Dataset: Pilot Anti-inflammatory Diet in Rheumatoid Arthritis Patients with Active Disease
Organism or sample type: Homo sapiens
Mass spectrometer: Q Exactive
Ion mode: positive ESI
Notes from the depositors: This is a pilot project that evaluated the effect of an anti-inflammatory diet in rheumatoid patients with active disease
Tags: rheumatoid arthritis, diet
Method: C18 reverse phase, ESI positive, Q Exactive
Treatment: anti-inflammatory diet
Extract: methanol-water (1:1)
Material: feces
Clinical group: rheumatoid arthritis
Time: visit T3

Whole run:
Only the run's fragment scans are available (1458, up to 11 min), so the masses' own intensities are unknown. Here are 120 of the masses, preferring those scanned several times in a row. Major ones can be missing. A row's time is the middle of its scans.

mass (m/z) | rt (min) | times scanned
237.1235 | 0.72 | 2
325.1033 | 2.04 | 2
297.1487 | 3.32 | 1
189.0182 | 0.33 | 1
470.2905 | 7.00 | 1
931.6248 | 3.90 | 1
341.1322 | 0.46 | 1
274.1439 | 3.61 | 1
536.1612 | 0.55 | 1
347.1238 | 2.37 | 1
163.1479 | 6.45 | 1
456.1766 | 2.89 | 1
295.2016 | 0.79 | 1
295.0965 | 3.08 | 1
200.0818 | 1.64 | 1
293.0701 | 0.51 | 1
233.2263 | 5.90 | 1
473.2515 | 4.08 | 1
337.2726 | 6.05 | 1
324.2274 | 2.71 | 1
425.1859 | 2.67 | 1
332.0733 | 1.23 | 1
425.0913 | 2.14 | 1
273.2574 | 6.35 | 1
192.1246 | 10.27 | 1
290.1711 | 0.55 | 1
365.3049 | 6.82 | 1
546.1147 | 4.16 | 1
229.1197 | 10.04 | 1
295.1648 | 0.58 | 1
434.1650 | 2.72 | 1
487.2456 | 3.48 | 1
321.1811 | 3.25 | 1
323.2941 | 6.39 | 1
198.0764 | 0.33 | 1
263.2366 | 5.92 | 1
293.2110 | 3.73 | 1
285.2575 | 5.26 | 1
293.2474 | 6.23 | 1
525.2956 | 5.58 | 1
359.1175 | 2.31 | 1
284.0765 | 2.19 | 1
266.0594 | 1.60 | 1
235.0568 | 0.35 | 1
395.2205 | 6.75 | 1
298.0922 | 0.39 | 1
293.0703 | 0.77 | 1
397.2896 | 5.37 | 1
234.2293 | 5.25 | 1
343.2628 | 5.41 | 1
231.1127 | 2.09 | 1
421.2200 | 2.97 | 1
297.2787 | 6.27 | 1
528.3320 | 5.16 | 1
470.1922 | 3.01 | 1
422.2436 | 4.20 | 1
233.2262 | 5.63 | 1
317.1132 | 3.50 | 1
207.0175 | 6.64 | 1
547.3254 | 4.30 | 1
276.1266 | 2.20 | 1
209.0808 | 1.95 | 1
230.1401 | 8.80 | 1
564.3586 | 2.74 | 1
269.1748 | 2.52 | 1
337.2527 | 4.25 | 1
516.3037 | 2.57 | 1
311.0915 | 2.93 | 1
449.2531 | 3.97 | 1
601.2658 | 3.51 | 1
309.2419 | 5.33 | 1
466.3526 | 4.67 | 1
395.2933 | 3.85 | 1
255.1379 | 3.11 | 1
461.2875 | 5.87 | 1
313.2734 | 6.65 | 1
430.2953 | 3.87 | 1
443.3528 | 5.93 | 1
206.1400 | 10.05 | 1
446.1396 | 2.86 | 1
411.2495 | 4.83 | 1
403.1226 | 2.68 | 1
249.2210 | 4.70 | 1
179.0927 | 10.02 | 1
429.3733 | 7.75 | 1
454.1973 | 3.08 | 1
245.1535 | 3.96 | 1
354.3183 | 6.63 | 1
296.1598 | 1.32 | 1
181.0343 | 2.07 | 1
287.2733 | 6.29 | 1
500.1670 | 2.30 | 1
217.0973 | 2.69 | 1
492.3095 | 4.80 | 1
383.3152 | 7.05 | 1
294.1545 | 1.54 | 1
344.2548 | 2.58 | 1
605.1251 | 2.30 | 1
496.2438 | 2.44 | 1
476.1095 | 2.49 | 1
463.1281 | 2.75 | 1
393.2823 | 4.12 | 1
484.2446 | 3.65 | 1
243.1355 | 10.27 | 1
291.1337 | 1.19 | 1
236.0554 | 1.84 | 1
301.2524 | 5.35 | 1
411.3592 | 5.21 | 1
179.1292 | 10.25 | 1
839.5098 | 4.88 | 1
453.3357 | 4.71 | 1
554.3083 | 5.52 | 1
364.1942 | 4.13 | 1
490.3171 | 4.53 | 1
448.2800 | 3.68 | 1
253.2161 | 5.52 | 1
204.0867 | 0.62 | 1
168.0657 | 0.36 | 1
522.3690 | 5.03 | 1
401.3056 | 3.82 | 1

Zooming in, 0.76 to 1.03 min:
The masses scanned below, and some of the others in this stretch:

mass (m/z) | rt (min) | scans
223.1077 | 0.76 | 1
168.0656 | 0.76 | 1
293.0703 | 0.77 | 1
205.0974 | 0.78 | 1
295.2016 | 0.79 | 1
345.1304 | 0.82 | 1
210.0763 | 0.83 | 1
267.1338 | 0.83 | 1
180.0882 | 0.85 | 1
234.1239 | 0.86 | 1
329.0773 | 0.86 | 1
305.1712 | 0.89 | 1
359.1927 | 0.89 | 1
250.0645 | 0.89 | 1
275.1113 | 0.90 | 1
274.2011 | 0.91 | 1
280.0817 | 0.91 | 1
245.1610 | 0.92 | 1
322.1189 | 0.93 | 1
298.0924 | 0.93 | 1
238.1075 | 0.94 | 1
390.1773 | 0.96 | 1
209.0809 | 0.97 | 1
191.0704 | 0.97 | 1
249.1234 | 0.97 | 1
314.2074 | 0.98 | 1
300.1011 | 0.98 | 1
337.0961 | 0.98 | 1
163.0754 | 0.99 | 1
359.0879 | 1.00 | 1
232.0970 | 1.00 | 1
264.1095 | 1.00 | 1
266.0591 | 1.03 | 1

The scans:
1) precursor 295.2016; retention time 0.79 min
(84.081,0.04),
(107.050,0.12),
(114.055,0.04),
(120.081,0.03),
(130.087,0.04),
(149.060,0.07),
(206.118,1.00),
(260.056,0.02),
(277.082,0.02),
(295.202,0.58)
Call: C16H27N2O3+ fits the precursor's mass; [M+H]+ of C16H26N2O3. Structure not assigned.
Peak assignments:
107.050 C7H7O+
114.055 C5H8NO2+
130.087 C6H12NO2+
149.060 C9H9O2+
206.118 C12H16NO2+ loss of C4H11NO
295.202 C16H27N2O3+ (precursor)

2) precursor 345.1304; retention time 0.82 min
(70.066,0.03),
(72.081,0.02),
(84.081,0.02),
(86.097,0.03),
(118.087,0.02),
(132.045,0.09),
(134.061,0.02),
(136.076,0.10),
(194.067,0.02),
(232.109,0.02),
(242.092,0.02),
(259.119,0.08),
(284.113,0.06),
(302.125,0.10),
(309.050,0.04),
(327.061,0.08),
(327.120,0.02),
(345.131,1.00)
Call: Tentative composition C14H21N2O8+. The call may need more than this one scan.
Peak assignments:
70.066 C4H8N+
72.081 C4H10N+
84.081 C5H10N+
86.097 C5H12N+
118.087 C5H12NO2+
132.045 C8H6NO+
134.061 C8H8NO+
136.076 C8H10NO+
194.067 C6H12NO6+
284.113 C13H18NO6+ loss of CH3NO2
302.125 C13H20NO7+ loss of HNCO
327.120 C14H19N2O7+ loss of H2O
345.131 C14H21N2O8+ (precursor)
Chance of each structure for C14H17NO8 [M+NH4]+:
Acetaminophen glucuronide, CC(=O)Nc1ccc(OC2OC(C(=O)O)C(O)C(O)C2O)cc1 (44%)
something else (56%)

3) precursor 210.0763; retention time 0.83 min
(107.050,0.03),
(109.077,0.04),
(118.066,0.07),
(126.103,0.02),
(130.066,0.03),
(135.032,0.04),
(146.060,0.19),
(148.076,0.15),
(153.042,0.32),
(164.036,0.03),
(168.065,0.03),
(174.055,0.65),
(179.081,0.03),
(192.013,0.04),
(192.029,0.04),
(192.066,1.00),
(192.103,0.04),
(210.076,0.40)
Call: Ion C10H12NO4+, likely [M+H]+ of C10H11NO4; structure open.
Peak assignments:
118.066 C8H8N+ loss of C2H4O4
146.060 C9H8NO+ loss of CH2O2 + H2O
148.076 C9H10NO+ loss of CH2O3
153.042 C7H7NO3+•
174.055 C10H8NO2+ loss of 2 H2O
192.066 C10H10NO3+ loss of H2O
210.076 C10H12NO4+ (precursor)
Chance of each structure for C10H11NO4 [M+H]+:
CC(=O)CNc1cc(C(=O)O)ccc1O (24%)
something else (76%)

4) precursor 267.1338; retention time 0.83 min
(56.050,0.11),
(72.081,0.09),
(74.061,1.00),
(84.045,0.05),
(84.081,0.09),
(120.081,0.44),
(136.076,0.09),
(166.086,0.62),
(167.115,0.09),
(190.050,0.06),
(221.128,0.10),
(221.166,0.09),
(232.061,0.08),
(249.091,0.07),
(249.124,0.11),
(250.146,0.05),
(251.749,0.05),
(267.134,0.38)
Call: [M+H]+ of C13H18N2O4. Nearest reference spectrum H-Thr-Phe-OH, CC(O)C(N)C(=O)NC(Cc1ccccc1)C(=O)O; the fit is partial, so an isomer is as likely.
Peak assignments:
56.050 C3H6N+
72.081 C4H10N+
74.061 C3H8NO+
84.045 C4H6NO+
84.081 C5H10N+
120.081 C8H10N+
136.076 C8H10NO+
166.086 C9H12NO2+
221.128 C12H17N2O2+ loss of CH2O2
249.124 C13H17N2O3+ loss of H2O
267.134 C13H19N2O4+ (precursor)

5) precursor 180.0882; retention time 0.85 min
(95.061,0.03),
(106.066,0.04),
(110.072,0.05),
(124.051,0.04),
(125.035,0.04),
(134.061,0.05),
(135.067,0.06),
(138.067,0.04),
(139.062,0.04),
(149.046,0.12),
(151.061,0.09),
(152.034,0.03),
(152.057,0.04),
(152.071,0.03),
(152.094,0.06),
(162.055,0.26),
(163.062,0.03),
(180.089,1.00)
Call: Tentative composition C7H10N5O+. The call may need more than this one scan.
Peak assignments:
95.061 C5H7N2+ loss of C2H3N3O
110.072 C5H8N3+ loss of C2H2N2O
124.051 C5H6N3O+ loss of C2H4N2
135.067 C6H7N4+ loss of CH3NO
138.067 C6H8N3O+ loss of CH2N2
139.062 C5H7N4O+ loss of C2H3N
149.046 C6H5N4O+ loss of CH5N
151.061 C6H7N4O+ loss of CH3N
152.057 C5H6N5O+ loss of C2H4
152.094 C6H10N5+ loss of CO
163.062 C7H7N4O+ loss of NH3
180.089 C7H10N5O+ (precursor)

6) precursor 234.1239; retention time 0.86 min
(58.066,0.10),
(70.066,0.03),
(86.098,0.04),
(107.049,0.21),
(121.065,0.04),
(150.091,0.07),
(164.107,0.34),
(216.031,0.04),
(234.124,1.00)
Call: Ion C12H16N3O2+, likely [M+H]+ of C12H15N3O2; structure open.
Peak assignments:
58.066 C3H8N+
86.098 C5H12N+
107.049 C7H7O+
121.065 C8H9O+
150.091 C9H12NO+ loss of C3H4N2O
164.107 C10H14NO+ loss of C2H2N2O
234.124 C12H16N3O2+ (precursor)
Chance of each structure for C12H15N3O2 [M+H]+:
CC1(C)C(=O)NC(=N)N1Cc1cccc(O)c1 (5%)
CN1C(N)=NC(=O)C1(C)Cc1ccc(O)cc1 (in silico) (5%)
CC1(CCc2ccc(O)cc2)NC(=O)NC1=N (3%)
something else (87%)

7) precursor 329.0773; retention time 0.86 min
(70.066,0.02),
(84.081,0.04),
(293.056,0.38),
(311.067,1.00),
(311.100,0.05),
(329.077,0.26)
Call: Ion C16H13N2O6+, likely [M+H]+ of C16H12N2O6; structure open.
Peak assignments:
293.056 C16H9N2O4+ loss of 2 H2O
311.067 C16H11N2O5+ loss of H2O
329.077 C16H13N2O6+ (precursor)
Chance of each structure for C16H12N2O6 [M+H]+:
Actinocin, Cc1c2oc3c(C)ccc(C(=O)O)c3nc-2c(C(=O)O)c(N)c1=O (25%)
O=C(O)c1cccc(N=CC=Nc2cccc(C(=O)O)c2O)c1O (8%)
O=C(O)c1cc(N=CC=Nc2ccc(O)c(C(=O)O)c2)ccc1O (6%)
O=C(O)c1ccc(N=CC=Nc2ccc(C(=O)O)c(O)c2)cc1O (4%)
something else (57%)

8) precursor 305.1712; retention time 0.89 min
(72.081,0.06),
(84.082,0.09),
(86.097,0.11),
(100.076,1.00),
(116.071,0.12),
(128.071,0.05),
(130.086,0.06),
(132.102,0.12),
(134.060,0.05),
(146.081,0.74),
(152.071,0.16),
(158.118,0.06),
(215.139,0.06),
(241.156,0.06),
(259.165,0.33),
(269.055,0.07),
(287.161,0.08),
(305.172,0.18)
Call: Ion C13H25N2O6+, likely [M+H]+ of C13H24N2O6; structure open.
Peak assignments:
72.081 C4H10N+
84.082 C5H10N+
86.097 C5H12N+
100.076 C5H10NO+
116.071 C5H10NO2+
128.071 C6H10NO2+
130.086 C6H12NO2+
132.102 C6H14NO2+
134.060 C8H8NO+
146.081 C6H12NO3+
152.071 C8H10NO2+
158.118 C8H16NO2+
215.139 C10H19N2O3+ loss of C3H6O3
259.165 C12H23N2O4+ loss of CH2O2
287.161 C13H23N2O5+ loss of H2O
305.172 C13H25N2O6+ (precursor)
Chance of each structure for C13H24N2O6 [M+H]+:
CCC(C)C(NC(=O)C(NC(C)C(=O)O)C(C)O)C(=O)O (in silico) (5%)
CCC(C)C(NC(=O)C(C)NC(C(=O)O)C(C)O)C(=O)O (in silico) (5%)
something else (90%)

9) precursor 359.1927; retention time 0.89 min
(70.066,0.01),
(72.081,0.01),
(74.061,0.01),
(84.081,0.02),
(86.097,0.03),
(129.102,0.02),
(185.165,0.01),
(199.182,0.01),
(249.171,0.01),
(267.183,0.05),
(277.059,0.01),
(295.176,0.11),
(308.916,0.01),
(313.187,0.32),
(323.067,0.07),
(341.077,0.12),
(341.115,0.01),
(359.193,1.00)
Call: Tentative composition C15H27N4O6+. A better scan would help confirm this.
Peak assignments:
84.081 C5H10N+
86.097 C5H12N+
129.102 C6H13N2O+
267.183 C13H23N4O2+ loss of C2H4O4
295.176 C14H23N4O3+ loss of CH2O2 + H2O
313.187 C14H25N4O4+ loss of CH2O2
359.193 C15H27N4O6+ (precursor)

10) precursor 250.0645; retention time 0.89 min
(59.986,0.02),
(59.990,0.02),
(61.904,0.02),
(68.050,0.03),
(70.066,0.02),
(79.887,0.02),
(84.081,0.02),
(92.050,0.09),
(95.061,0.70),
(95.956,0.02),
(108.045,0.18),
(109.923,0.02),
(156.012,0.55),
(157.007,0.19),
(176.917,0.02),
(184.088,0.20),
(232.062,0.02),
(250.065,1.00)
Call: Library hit: Sulfapyridine; C11H11N3O2S; [M+H]+; Nc1ccc(S(=O)(=O)Nc2ccccn2)cc1. Regioisomers cannot be ruled out by MS2.
Peak assignments:
92.050 C6H6N+ (piece *c1ccc(N)cc1)
95.061 C5H7N2+ (piece *Nc1ccccn1)
108.045 C6H6NO+
156.012 C6H6NO2S+ (piece *S(=O)(=O)c1ccc(N)cc1)
157.007 C5H5N2O2S+ (piece *S(=O)(=O)Nc1ccccn1)
184.088 C11H10N3+ loss of H2O2S
250.065 C11H12N3O2S+ (precursor)

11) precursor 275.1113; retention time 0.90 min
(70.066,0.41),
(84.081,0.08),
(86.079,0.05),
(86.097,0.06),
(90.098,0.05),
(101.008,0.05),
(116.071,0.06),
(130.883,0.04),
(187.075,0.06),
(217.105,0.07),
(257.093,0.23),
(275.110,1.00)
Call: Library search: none. No formula scored well. Small ions: 116.071 C5H10NO2+, 86.097 C5H12N+, 84.081 C5H10N+. Possible markers: 86.097 (leucine or isoleucine immonium), 84.081 (lysine or pipecolate immonium).

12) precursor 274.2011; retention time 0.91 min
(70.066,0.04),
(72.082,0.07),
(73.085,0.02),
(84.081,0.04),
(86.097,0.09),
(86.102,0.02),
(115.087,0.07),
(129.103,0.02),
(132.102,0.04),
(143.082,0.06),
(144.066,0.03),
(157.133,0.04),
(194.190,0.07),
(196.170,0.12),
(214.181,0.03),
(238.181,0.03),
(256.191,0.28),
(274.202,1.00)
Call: Ion C14H28NO4+, likely [M+H]+ of C14H27NO4; structure open.
Peak assignments:
70.066 C4H8N+
72.082 C4H10N+
84.081 C5H10N+
86.097 C5H12N+
132.102 C6H14NO2+
144.066 C6H10NO3+
194.190 C13H24N+ loss of CH4O4
196.170 C12H22NO+ loss of C2H6O3
214.181 C12H24NO2+ loss of C2H4O2
238.181 C14H24NO2+ loss of 2 H2O
256.191 C14H26NO3+ loss of H2O
274.202 C14H28NO4+ (precursor)

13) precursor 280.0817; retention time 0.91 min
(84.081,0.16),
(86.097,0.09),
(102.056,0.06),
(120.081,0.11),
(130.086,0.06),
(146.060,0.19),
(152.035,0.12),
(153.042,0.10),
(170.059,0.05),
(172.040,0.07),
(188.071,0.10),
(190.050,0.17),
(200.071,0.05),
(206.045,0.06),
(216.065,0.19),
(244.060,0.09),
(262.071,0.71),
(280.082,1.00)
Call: Composition C13H14NO6+; not identified further.
Peak assignments:
84.081 C5H10N+
102.056 C4H8NO2+
120.081 C8H10N+
146.060 C9H8NO+
152.035 C7H6NO3+
153.042 C7H7NO3+•
170.059 C11H8NO+
172.040 C10H6NO2+
188.071 C11H10NO2+ loss of C2H4O4
190.050 C10H8NO3+ loss of C3H6O3
200.071 C12H10NO2+ loss of CH4O4
206.045 C10H8NO4+ loss of C3H6O2
216.065 C12H10NO3+ loss of CH2O2 + H2O
244.060 C13H10NO4+ loss of 2 H2O
262.071 C13H12NO5+ loss of H2O
280.082 C13H14NO6+ (precursor)

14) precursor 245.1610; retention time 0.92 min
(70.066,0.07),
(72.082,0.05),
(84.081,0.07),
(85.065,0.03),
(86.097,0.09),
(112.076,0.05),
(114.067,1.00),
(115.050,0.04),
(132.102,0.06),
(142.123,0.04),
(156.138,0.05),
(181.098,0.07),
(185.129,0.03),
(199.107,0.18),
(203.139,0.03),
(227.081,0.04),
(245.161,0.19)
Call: Ion C10H21N4O3+, likely [M+H]+ of C10H20N4O3; structure open.
Peak assignments:
70.066 C4H8N+
72.082 C4H10N+
84.081 C5H10N+
86.097 C5H12N+
112.076 C6H10NO+
114.067 C4H8N3O+
132.102 C6H14NO2+
156.138 C9H18NO+ loss of CH3N3O2
181.098 C9H13N2O2+
199.107 C9H15N2O3+ loss of CH6N2
245.161 C10H21N4O3+ (precursor)
Chance of each structure for C10H20N4O3 [M+H]+:
CCC(C)C(NC(=O)CN(C)C(=N)N)C(=O)O (10%)
CC(C)CC(NC(=O)CN(C)C(=N)N)C(=O)O (10%)
something else (80%)

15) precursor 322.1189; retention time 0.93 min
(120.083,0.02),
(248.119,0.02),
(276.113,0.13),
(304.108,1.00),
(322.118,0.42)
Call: Ion C18H16N3O3+, likely [M+H]+ of C18H15N3O3; structure open.
Peak assignments:
276.113 C17H14N3O+ loss of CH2O2
304.108 C18H14N3O2+ loss of H2O
322.118 C18H16N3O3+ (precursor)
Chance of each structure for C18H15N3O3 [M+H]+:
Brevianamide M, O=C1NC(O)c2nc3ccccc3c(=O)n2C1Cc1ccccc1 (50%)
O=C1C2=C(C3=NCCc4c[nH]c1c43)C1(C=CC(=O)C3OC31)CCN2 (in silico) (5%)
something else (45%)

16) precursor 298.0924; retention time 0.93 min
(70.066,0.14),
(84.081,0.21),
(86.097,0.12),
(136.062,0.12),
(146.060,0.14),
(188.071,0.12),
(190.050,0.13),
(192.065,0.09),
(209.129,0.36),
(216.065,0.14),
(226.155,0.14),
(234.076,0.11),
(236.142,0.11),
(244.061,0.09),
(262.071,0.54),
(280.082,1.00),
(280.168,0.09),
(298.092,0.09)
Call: Tentatively O=C(O)CCCC(Nc1c(O)cccc1C(=O)O)C(=O)O (C13H15NO7, [M+H]+).
Peak assignments:
70.066 C4H8N+
84.081 C5H10N+
86.097 C5H12N+
146.060 C9H8NO+
188.071 C11H10NO2+
190.050 C10H8NO3+
192.065 C10H10NO3+
234.076 C12H12NO4+ loss of CH2O2 + H2O
244.061 C13H10NO4+ loss of 3 H2O
262.071 C13H12NO5+ loss of 2 H2O
280.082 C13H14NO6+ loss of H2O
298.092 C13H16NO7+ (precursor)
Chance of each structure for C13H15NO7 [M+H]+:
O=C(O)CCCC(Nc1c(O)cccc1C(=O)O)C(=O)O (69%)
O=C(O)CCCC(Nc1cc(C(=O)O)ccc1O)C(=O)O (6%)
something else (25%)

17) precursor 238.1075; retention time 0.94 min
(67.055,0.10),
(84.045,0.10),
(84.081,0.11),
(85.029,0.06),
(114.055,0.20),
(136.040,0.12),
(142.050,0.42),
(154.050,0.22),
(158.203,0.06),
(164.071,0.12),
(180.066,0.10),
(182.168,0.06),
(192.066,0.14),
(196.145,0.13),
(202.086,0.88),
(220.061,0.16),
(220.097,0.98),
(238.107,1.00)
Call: Ion C12H16NO4+, likely [M+H]+ of C12H15NO4; structure open.
Peak assignments:
67.055 C5H7+
84.045 C4H6NO+
84.081 C5H10N+
85.029 C4H5O2+
114.055 C5H8NO2+
136.040 C7H6NO2+
142.050 C6H8NO3+ loss of C6H8O
154.050 C7H8NO3+ loss of C5H8O
164.071 C9H10NO2+ loss of C3H6O2
180.066 C9H10NO3+ loss of C3H6O
192.066 C10H10NO3+ loss of C2H6O
202.086 C12H12NO2+ loss of 2 H2O
220.097 C12H14NO3+ loss of H2O
238.107 C12H16NO4+ (precursor)

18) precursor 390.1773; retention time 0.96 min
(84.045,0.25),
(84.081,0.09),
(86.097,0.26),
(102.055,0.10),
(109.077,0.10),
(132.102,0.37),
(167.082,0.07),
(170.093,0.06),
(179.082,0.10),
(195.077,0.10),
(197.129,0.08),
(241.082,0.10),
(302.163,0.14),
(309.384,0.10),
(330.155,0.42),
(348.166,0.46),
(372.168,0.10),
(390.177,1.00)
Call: Tentative composition C18H24N5O5+.
Peak assignments:
84.045 C4H6NO+
84.081 C5H10N+
86.097 C5H12N+
102.055 C4H8NO2+
109.077 C6H9N2+
132.102 C6H14NO2+
167.082 C8H11N2O2+
170.093 C7H12N3O2+
179.082 C9H11N2O2+
195.077 C9H11N2O3+
197.129 C10H17N2O2+
241.082 C10H13N2O5+
302.163 C15H20N5O2+ loss of C3H4O3
348.166 C16H22N5O4+ loss of C2H2O
372.168 C18H22N5O4+ loss of H2O
390.177 C18H24N5O5+ (precursor)

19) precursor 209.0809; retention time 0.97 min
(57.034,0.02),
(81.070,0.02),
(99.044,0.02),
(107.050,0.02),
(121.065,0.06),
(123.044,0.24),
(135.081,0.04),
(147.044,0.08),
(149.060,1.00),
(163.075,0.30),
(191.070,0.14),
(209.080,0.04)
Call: Composition C11H13O4+; not identified further.
Peak assignments:
121.065 C8H9O+ loss of C3H4O3
123.044 C7H7O2+ loss of C4H6O2
147.044 C9H7O2+ loss of C2H6O2
149.060 C9H9O2+ loss of C2H4O2
163.075 C10H11O2+ loss of CH2O2
191.070 C11H11O3+ loss of H2O
209.080 C11H13O4+ (precursor)

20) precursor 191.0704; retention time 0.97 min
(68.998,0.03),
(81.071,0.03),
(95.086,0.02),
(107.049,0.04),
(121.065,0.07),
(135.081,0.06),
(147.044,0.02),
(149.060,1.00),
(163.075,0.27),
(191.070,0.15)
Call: Composition C11H11O3+; not identified further.
Peak assignments:
121.065 C8H9O+ loss of C3H2O2
135.081 C9H11O+ loss of C2O2
149.060 C9H9O2+ loss of C2H2O
163.075 C10H11O2+ loss of CO
191.070 C11H11O3+ (precursor)

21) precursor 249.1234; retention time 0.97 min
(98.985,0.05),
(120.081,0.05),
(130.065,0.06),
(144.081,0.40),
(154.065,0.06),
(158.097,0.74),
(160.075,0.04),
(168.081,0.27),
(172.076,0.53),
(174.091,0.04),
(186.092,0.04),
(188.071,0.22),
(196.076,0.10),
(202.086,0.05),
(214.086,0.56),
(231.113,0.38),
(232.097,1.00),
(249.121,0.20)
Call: Ion C13H17N2O3+, likely [M+H]+ of C13H16N2O3; structure open.
Peak assignments:
120.081 C8H10N+
130.065 C9H8N+
144.081 C10H10N+
154.065 C11H8N+
158.097 C11H12N+ loss of C2H5NO3
160.075 C10H10NO+ loss of C3H7NO2
168.081 C12H10N+
172.076 C11H10NO+ loss of C2H7NO2
174.091 C11H12NO+ loss of C2H5NO2
186.092 C12H12NO+ loss of CH5NO2
188.071 C11H10NO2+ loss of C2H7NO
196.076 C13H10NO+ loss of 2 H2O + NH3
202.086 C12H12NO2+ loss of CH5NO
214.086 C13H12NO2+ loss of H2O + NH3
231.113 C13H15N2O2+ loss of H2O
232.097 C13H14NO3+ loss of NH3
249.121 C13H17N2O3+ (precursor)
Chance of each structure for C13H16N2O3 [M+H]+:
2-amino-3-[2-(2-hydroxyethyl)-1H-indol-3-yl]propanoic acid, NC(Cc1c(CCO)[nH]c2ccccc12)C(=O)O (19%)
NC(CC12OCCC1Nc1ccccc12)C(=O)O (3%)
NC(CC12CCOC1Nc1ccccc12)C(=O)O (3%)
something else (75%)

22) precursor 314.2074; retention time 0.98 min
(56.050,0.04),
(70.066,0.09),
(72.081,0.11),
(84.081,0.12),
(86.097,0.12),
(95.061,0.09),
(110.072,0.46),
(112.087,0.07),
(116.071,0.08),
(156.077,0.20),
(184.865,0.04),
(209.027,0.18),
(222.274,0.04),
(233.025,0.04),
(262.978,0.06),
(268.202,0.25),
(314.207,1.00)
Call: Composition C15H28N3O4+; not identified further.
Peak assignments:
56.050 C3H6N+
70.066 C4H8N+
72.081 C4H10N+
84.081 C5H10N+
86.097 C5H12N+
95.061 C5H7N2+
110.072 C5H8N3+
112.087 C5H10N3+
116.071 C5H10NO2+
156.077 C6H10N3O2+
268.202 C14H26N3O2+ loss of CH2O2
314.207 C15H28N3O4+ (precursor)

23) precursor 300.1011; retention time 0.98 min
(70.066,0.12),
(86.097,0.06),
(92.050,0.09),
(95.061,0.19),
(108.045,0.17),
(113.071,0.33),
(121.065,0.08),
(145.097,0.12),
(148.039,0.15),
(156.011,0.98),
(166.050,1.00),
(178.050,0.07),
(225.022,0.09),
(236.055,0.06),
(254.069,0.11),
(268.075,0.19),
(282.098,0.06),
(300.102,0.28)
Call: Ion C12H18N3O4S+, likely [M+H]+ of C12H17N3O4S; structure open.
Peak assignments:
70.066 C4H8N+
86.097 C5H12N+
92.050 C6H6N+
95.061 C5H7N2+
108.045 C6H6NO+
113.071 C5H9N2O+
121.065 C8H9O+
145.097 C6H13N2O2+
148.039 C8H6NO2+
156.011 C6H6NO2S+
166.050 C8H8NO3+
178.050 C9H8NO3+
225.022 C10H9O4S+ loss of C2H9N3
268.075 C11H14N3O3S+ loss of CH4O
300.102 C12H18N3O4S+ (precursor)

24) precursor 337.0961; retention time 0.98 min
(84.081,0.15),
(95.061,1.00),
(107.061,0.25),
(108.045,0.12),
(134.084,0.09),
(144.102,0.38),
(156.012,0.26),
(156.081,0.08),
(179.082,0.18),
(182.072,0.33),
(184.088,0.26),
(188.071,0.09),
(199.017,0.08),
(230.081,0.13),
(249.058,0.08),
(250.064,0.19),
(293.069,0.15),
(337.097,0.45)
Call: Tentative composition C14H17N4O4S+.
Peak assignments:
84.081 C5H10N+
95.061 C5H7N2+
107.061 C6H7N2+
108.045 C6H6NO+
156.012 C6H6NO2S+
156.081 C11H10N+
179.082 C9H11N2O2+
182.072 C11H8N3+
184.088 C11H10N3+
188.071 C11H10NO2+
199.017 C7H7N2O3S+
230.081 C13H12NO3+
337.097 C14H17N4O4S+ (precursor)

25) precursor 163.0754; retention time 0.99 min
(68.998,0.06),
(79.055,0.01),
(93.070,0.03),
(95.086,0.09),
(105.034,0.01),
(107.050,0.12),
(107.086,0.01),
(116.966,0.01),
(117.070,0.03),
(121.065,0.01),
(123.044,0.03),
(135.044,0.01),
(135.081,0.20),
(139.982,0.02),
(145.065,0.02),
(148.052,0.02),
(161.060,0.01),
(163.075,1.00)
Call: [M+H]+ of Isosafrole (C10H10O2); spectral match. C1Oc2ccc(C=CC)cc2O1.
Peak assignments:
68.998 C3HO2+ loss of C7H10
93.070 C7H9+ loss of C3H2O2
107.050 C7H7O+ loss of C3H4O
117.070 C9H9+ loss of CH2O2
121.065 C8H9O+ loss of C2H2O
123.044 C7H7O2+ loss of C3H4
135.081 C9H11O+ loss of CO
145.065 C10H9O+ loss of H2O
163.075 C10H11O2+ (precursor)

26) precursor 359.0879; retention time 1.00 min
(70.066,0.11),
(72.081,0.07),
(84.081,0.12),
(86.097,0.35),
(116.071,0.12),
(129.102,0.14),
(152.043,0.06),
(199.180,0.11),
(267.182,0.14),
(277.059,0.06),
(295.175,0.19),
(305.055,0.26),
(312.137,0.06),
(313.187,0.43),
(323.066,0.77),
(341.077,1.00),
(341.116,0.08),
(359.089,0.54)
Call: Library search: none. No formula scored well. Precursor loses 2 H2O to 323.066. Small ions: 129.102 C6H13N2O+, 116.071 C5H10NO2+, 86.097 C5H12N+, 84.081 C5H10N+, 72.081 C4H10N+, 70.066 C4H8N+. Possible markers: 86.097 (leucine or isoleucine immonium).

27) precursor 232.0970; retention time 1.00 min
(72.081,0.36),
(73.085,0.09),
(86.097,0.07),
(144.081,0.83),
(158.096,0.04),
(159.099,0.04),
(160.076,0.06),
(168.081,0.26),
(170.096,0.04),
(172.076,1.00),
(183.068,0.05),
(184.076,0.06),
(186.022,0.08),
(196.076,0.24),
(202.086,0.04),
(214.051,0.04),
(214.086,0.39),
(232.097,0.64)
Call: Comes out with scan 21, and the two masses fit one molecule, C13H16N2O3, as [M+H]+ there and [M+H-NH3]+ here. The ion is then C13H14NO3+.
Peak assignments:
144.081 C10H10N+ loss of C3H4O3
158.096 C11H12N+ loss of C2H2O3
160.076 C10H10NO+ loss of C3H4O2
168.081 C12H10N+ loss of CH2O2 + H2O
172.076 C11H10NO+ loss of C2H4O2
184.076 C12H10NO+ loss of CH4O2
196.076 C13H10NO+ loss of 2 H2O
202.086 C12H12NO2+ loss of CH2O
214.086 C13H12NO2+ loss of H2O
232.097 C13H14NO3+ (precursor)

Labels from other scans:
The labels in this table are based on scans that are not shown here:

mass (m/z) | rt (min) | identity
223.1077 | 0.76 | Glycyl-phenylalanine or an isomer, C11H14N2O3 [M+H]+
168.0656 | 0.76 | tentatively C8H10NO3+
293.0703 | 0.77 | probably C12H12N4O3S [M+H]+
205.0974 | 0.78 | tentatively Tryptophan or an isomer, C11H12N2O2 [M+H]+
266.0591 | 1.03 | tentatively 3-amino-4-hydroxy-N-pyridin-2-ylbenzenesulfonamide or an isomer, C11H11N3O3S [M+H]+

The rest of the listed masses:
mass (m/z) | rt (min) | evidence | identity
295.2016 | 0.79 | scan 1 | probably C16H26N2O3 [M+H]+
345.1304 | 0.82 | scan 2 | tentatively C14H21N2O8+
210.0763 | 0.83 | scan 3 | probably C10H11NO4 [M+H]+
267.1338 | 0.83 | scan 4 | tentatively H-Thr-Phe-OH or an isomer, C13H18N2O4 [M+H]+
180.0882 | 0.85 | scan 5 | tentatively C7H10N5O+
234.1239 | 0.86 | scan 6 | probably C12H15N3O2 [M+H]+
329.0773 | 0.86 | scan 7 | probably C16H12N2O6 [M+H]+
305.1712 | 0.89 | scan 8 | probably C13H24N2O6 [M+H]+
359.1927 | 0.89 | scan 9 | tentatively C15H27N4O6+
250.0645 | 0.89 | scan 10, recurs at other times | putatively Sulfapyridine, C11H11N3O2S [M+H]+, often an added standard (perhaps background, or a peak's tail)
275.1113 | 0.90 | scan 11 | unknown
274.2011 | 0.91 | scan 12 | probably C14H27NO4 [M+H]+
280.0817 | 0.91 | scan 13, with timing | probably [M+H-H2O]+ of the molecule that gives 298.0924 (tentatively O=C(O)CCCC(Nc1c(O)cccc1C(=O)O)C(=O)O)
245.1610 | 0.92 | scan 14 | probably C10H20N4O3 [M+H]+
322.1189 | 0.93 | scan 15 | probably C18H15N3O3 [M+H]+
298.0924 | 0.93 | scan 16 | tentatively O=C(O)CCCC(Nc1c(O)cccc1C(=O)O)C(=O)O, C13H15NO7 [M+H]+
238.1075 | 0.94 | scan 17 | probably C12H15NO4 [M+H]+
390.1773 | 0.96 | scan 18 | tentatively C18H24N5O5+
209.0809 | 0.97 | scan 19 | C11H13O4+
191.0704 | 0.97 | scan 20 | C11H11O3+
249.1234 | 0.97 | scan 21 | probably C13H16N2O3 [M+H]+
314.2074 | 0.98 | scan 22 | C15H28N3O4+
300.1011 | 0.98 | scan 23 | probably C12H17N3O4S [M+H]+
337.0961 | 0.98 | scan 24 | tentatively C14H17N4O4S+
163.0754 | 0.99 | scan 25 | putatively Isosafrole, C10H10O2 [M+H]+
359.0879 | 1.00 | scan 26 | unknown
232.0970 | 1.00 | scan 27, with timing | probably [M+H-NH3]+ of the molecule that gives 249.1234 (C13H16N2O3)
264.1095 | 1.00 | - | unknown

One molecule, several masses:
- At 0.93 min, 2 masses probably come from one molecule, tentatively O=C(O)CCCC(Nc1c(O)cccc1C(=O)O)C(=O)O (C13H15NO7): 298.0924 [M+H]+ and 280.0817 [M+H-H2O]+.
- At 0.97 min, 2 masses probably come from one molecule, C13H16N2O3: 249.1234 [M+H]+ and 232.0970 [M+H-NH3]+.